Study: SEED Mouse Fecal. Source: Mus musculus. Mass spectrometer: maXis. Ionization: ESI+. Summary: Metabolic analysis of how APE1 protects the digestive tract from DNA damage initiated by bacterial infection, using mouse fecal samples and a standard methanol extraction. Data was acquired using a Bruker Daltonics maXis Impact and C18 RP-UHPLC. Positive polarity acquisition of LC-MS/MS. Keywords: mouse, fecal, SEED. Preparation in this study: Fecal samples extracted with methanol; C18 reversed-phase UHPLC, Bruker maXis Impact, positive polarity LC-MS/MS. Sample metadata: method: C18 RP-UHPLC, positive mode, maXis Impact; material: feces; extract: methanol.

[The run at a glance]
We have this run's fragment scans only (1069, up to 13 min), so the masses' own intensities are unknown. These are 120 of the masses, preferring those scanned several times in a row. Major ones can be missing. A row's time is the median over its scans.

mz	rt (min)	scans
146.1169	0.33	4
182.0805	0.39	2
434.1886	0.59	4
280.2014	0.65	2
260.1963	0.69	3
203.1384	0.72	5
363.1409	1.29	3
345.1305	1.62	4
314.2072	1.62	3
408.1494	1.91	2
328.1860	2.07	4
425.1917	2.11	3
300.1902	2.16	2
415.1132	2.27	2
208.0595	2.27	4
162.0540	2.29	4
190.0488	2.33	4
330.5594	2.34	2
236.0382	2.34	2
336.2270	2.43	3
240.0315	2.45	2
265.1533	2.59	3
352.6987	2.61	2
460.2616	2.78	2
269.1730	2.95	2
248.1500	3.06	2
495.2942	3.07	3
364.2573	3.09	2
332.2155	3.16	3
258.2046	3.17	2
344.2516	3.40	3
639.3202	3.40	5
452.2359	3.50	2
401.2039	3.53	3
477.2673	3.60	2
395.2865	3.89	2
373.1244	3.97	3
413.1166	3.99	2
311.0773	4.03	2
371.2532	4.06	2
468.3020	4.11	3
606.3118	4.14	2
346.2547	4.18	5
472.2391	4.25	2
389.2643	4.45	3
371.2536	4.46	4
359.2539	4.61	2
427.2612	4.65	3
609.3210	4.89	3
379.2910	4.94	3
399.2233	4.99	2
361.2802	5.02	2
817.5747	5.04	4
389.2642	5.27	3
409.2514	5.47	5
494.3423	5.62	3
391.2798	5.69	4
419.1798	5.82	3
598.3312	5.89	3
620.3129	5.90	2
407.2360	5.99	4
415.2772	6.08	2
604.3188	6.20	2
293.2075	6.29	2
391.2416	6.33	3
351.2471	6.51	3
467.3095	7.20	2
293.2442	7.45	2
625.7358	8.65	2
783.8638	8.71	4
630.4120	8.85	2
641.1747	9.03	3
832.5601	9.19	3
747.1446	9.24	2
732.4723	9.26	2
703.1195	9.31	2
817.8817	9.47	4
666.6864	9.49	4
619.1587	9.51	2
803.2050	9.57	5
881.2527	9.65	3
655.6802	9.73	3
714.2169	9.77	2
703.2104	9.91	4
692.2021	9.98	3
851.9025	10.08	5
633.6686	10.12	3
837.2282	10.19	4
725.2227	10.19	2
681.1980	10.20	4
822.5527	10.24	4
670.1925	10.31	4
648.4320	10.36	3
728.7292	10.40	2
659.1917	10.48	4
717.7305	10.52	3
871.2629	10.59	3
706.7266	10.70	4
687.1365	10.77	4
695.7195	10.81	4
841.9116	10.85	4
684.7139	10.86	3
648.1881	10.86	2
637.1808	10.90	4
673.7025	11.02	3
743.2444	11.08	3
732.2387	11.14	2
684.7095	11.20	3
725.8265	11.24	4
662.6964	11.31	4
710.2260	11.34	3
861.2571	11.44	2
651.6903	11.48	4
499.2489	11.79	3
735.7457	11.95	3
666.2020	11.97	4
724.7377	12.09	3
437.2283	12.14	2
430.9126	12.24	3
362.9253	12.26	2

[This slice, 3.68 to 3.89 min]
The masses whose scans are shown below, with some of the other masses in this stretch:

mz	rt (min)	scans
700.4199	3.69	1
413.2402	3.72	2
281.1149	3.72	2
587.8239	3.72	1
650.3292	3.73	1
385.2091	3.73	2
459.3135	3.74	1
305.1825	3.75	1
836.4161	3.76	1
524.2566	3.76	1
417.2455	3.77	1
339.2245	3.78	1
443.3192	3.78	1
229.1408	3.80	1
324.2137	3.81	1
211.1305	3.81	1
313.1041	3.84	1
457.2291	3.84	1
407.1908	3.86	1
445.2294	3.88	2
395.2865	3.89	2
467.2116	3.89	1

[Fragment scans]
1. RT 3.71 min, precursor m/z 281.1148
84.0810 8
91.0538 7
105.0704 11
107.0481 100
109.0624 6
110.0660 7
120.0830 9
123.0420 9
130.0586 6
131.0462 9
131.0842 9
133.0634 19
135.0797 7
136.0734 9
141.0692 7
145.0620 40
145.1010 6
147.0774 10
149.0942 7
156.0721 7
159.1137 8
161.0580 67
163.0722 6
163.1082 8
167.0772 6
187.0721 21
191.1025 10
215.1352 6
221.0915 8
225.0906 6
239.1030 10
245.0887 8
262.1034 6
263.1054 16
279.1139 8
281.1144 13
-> C18H17O3+; most likely C18H16O3 as [M+H]+. No structure assigned. A better scan would help confirm this. Estimated probability 0.76.

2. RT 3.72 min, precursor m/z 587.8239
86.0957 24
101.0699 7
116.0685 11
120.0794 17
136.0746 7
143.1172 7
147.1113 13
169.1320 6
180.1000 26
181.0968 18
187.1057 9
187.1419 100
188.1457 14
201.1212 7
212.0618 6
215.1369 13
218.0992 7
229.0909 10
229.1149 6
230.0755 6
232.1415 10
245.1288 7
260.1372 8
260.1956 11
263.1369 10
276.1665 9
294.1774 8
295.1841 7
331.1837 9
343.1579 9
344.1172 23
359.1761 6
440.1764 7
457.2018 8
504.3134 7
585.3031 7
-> Fragments with one fitting formula: 116.0685 C5H10NO2+, 101.0699 C4H9N2O+, 86.0957 C5H12N+. Often a marker: 86.0957 (leucine or isoleucine immonium); isomers are possible.

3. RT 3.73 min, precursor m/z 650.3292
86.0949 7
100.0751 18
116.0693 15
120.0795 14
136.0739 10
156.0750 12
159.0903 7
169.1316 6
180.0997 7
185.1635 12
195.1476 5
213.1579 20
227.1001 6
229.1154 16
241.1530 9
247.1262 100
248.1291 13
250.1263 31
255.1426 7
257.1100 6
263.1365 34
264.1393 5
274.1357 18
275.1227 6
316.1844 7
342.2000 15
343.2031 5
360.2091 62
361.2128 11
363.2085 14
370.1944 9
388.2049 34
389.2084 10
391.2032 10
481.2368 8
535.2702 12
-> Fragments with one fitting formula: 116.0693 C5H10NO2+, 86.0949 C5H12N+.

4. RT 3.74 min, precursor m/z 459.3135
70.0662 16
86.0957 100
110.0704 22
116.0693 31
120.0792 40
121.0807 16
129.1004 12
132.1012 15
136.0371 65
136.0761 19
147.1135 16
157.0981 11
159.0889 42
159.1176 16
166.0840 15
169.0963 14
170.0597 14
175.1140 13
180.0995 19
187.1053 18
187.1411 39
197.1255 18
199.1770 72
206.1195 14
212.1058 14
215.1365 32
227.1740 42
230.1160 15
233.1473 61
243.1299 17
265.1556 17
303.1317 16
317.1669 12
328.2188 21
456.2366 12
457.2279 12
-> C22H43N4O6+; most likely C22H42N4O6 as [M+H]+. No structure assigned. A better scan would help confirm this. Estimated probability 0.88.

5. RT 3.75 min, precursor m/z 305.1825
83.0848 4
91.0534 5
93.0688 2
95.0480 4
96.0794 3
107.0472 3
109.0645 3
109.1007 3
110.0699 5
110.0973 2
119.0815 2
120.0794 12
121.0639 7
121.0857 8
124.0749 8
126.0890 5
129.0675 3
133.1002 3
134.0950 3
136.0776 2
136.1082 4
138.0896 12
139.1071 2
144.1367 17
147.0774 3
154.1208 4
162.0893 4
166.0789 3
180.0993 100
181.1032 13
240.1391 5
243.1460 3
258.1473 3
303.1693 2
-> Best ion formula, uncertain: C17H25N2O3+. A better scan would help confirm this. Estimated probability 0.75.

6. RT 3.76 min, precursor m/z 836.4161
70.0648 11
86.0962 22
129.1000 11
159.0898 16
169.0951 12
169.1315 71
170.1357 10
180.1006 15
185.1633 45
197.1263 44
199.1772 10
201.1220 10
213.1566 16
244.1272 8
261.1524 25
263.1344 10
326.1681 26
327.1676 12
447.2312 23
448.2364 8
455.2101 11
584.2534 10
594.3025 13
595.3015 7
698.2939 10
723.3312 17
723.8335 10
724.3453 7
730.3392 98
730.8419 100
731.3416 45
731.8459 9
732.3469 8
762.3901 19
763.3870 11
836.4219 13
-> Fragments with one fitting formula: 86.0962 C5H12N+, 70.0648 C4H8N+. Often a marker: 86.0962 (leucine or isoleucine immonium); isomers are possible.

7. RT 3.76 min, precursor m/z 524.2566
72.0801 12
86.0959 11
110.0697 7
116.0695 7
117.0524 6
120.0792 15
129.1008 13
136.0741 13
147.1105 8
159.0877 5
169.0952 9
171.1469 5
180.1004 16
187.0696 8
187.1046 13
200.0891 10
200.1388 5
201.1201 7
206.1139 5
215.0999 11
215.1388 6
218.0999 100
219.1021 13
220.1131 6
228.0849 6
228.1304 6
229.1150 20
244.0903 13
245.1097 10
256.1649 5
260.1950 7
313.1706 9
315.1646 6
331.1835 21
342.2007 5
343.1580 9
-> Fragments with one fitting formula: 147.1105 C6H15N2O2+, 117.0524 C5H9O3+, 116.0695 C5H10NO2+, 86.0959 C5H12N+, 72.0801 C4H10N+.

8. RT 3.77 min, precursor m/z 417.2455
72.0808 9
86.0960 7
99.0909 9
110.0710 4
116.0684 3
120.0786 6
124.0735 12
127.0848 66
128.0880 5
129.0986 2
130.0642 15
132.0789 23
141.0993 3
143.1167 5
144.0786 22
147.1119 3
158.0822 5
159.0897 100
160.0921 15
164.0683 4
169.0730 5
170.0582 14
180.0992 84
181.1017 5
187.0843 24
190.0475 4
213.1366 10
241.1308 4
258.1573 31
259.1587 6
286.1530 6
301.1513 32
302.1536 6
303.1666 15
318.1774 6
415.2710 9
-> C22H33N4O4+; most likely C22H32N4O4 as [M+H]+. No structure assigned. Estimated probability 0.96. Likely class: Polypeptides.
Possible structures for C22H32N4O4 [M+H]+ (probability):
  CC(C)CC(NC(=O)C(Cc1c[nH]c2ccccc12)NC(=O)C(N)C(C)C)C(=O)O 0.08
  CCC(C)C(NC(=O)C(Cc1c[nH]c2ccccc12)NC(=O)C(N)C(C)C)C(=O)O 0.05
  other 0.87

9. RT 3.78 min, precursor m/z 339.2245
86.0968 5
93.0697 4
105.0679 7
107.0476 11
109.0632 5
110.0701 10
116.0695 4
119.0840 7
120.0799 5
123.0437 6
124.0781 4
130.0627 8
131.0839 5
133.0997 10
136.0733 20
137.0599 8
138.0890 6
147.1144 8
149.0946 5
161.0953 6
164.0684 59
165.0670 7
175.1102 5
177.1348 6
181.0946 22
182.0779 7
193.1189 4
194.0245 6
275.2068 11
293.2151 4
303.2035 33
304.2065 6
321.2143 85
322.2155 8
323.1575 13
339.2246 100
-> Best ion formula, uncertain: C18H31N2O4+. A better scan would help confirm this. Estimated probability 0.84.

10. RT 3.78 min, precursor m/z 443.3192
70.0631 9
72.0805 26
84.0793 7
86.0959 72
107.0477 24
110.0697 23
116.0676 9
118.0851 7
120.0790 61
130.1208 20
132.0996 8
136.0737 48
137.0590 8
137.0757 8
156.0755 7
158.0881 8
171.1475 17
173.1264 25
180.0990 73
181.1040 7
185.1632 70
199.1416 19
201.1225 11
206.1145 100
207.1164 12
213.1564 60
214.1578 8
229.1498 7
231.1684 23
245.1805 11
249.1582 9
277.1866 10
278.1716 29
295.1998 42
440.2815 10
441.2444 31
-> C22H43N4O5+; most likely C22H42N4O5 as [M+H]+. No structure assigned. A better scan would help confirm this. Estimated probability 0.77.

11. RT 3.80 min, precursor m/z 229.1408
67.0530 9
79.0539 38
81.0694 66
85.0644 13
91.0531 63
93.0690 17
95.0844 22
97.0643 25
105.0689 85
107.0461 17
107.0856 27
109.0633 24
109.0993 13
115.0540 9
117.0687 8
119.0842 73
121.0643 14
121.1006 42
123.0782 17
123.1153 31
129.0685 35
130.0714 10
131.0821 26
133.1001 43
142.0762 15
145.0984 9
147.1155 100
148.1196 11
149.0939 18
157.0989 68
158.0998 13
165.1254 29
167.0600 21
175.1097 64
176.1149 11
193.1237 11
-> C12H21O4+; most likely C12H20O4 as [M+H]+. No structure assigned. A better scan would help confirm this. Estimated probability 0.84.

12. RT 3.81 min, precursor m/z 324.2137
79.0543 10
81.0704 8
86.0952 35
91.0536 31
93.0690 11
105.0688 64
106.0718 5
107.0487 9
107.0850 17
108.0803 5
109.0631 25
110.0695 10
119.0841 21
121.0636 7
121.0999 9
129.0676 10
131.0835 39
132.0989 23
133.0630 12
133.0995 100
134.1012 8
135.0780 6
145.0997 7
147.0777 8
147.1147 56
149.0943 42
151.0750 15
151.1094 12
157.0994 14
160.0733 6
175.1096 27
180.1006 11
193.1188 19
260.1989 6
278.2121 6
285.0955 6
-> [M+H]+ of C18H29NO4; probably JA-L-Ile, CCC=CCC1C(=O)CCC1CC(=O)NC(C(=O)O)C(C)CC or a near isomer. Estimated probability 0.89.

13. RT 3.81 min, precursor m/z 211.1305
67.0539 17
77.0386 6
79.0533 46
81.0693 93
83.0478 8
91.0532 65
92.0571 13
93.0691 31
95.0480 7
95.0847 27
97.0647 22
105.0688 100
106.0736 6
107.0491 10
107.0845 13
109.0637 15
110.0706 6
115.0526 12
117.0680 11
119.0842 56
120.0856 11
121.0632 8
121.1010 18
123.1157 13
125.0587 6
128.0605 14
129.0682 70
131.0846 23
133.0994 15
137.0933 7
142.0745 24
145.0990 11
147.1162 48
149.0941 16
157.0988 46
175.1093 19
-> Appears at about the same time as scan 11, and the two masses fit one molecule, C12H20O4, as [M+H]+ there and [M+H-H2O]+ here. Tentatively the lipid FA 12:2;O2 (C12H20O4, [M+H-H2O]+). A better scan would help confirm this. Estimated probability 0.53.

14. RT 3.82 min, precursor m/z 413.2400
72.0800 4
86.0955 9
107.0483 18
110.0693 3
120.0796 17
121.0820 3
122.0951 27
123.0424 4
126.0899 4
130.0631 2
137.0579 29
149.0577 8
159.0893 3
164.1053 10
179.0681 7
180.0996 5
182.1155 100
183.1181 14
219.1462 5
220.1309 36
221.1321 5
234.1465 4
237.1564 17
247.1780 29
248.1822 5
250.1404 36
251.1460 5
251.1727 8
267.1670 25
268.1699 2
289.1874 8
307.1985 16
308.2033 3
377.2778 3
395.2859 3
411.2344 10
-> Best ion formula, uncertain: C24H33N2O4+. A better scan would help confirm this. Estimated probability 0.68.

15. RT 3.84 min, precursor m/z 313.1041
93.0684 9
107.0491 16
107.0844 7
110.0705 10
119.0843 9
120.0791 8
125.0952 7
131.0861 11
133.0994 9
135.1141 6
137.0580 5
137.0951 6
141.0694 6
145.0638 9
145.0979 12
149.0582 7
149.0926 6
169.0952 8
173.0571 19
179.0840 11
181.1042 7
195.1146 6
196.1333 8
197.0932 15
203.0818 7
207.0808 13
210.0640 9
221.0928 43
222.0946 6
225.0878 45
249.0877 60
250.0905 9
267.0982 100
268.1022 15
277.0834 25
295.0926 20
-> C18H17O5+; most likely C18H16O5 as [M+H]+. No structure assigned. Estimated probability 0.85.

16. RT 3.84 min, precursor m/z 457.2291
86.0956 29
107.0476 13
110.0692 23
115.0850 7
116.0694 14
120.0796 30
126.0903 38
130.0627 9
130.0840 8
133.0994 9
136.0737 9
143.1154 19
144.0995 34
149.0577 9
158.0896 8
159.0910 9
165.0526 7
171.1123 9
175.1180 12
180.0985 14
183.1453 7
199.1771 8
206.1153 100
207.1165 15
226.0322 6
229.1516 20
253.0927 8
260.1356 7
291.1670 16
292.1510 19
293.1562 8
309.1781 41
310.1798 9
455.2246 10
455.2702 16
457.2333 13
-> Fragments with one fitting formula: 116.0694 C5H10NO2+, 115.0850 C5H11N2O+, 86.0956 C5H12N+. Often a marker: 86.0956 (leucine or isoleucine immonium); isomers are possible.

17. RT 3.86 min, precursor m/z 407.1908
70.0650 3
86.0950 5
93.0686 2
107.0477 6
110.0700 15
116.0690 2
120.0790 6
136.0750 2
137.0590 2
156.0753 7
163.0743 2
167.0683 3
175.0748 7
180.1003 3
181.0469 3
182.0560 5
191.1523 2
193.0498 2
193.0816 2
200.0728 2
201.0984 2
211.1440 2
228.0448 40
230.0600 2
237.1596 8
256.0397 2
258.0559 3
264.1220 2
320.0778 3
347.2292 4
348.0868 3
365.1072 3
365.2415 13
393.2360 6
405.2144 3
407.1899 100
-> Best ion formula, uncertain: C22H28N2NaO4+. Another ion of the same compound would help confirm this.

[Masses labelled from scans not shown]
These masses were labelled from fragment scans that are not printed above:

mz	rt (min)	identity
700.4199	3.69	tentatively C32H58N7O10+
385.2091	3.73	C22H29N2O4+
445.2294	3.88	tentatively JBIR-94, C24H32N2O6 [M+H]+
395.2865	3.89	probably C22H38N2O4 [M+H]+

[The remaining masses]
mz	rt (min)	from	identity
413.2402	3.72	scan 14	tentatively C24H33N2O4+
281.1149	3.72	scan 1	probably C18H16O3 [M+H]+
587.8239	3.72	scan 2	unknown
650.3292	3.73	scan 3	unknown
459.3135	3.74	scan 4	probably C22H42N4O6 [M+H]+
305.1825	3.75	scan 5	tentatively C17H25N2O3+
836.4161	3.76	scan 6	unknown
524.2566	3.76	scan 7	unknown
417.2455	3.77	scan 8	probably C22H32N4O4 [M+H]+
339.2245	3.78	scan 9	tentatively C18H31N2O4+
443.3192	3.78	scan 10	probably C22H42N4O5 [M+H]+
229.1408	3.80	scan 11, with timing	probably [M+H]+ of the molecule that gives 211.1305 (tentatively FA 12:2;O2)
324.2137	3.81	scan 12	likely JA-L-Ile or an isomer, C18H29NO4 [M+H]+
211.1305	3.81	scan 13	tentatively FA 12:2;O2, C12H20O4 [M+H-H2O]+
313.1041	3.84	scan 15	probably C18H16O5 [M+H]+
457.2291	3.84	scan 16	unknown
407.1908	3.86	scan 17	tentatively C22H28N2NaO4+
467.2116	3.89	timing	probably [M+Na]+ of the molecule that gives 445.2294 (tentatively JBIR-94)

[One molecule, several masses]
- At 3.81 min, 2 masses probably come from one molecule, tentatively FA 12:2;O2 (C12H20O4): 211.1305 [M+H-H2O]+ and 229.1408 [M+H]+.
- At 3.88 min, 2 masses probably come from one molecule, tentatively JBIR-94 (C24H32N2O6): 445.2294 [M+H]+ and 467.2116 [M+Na]+.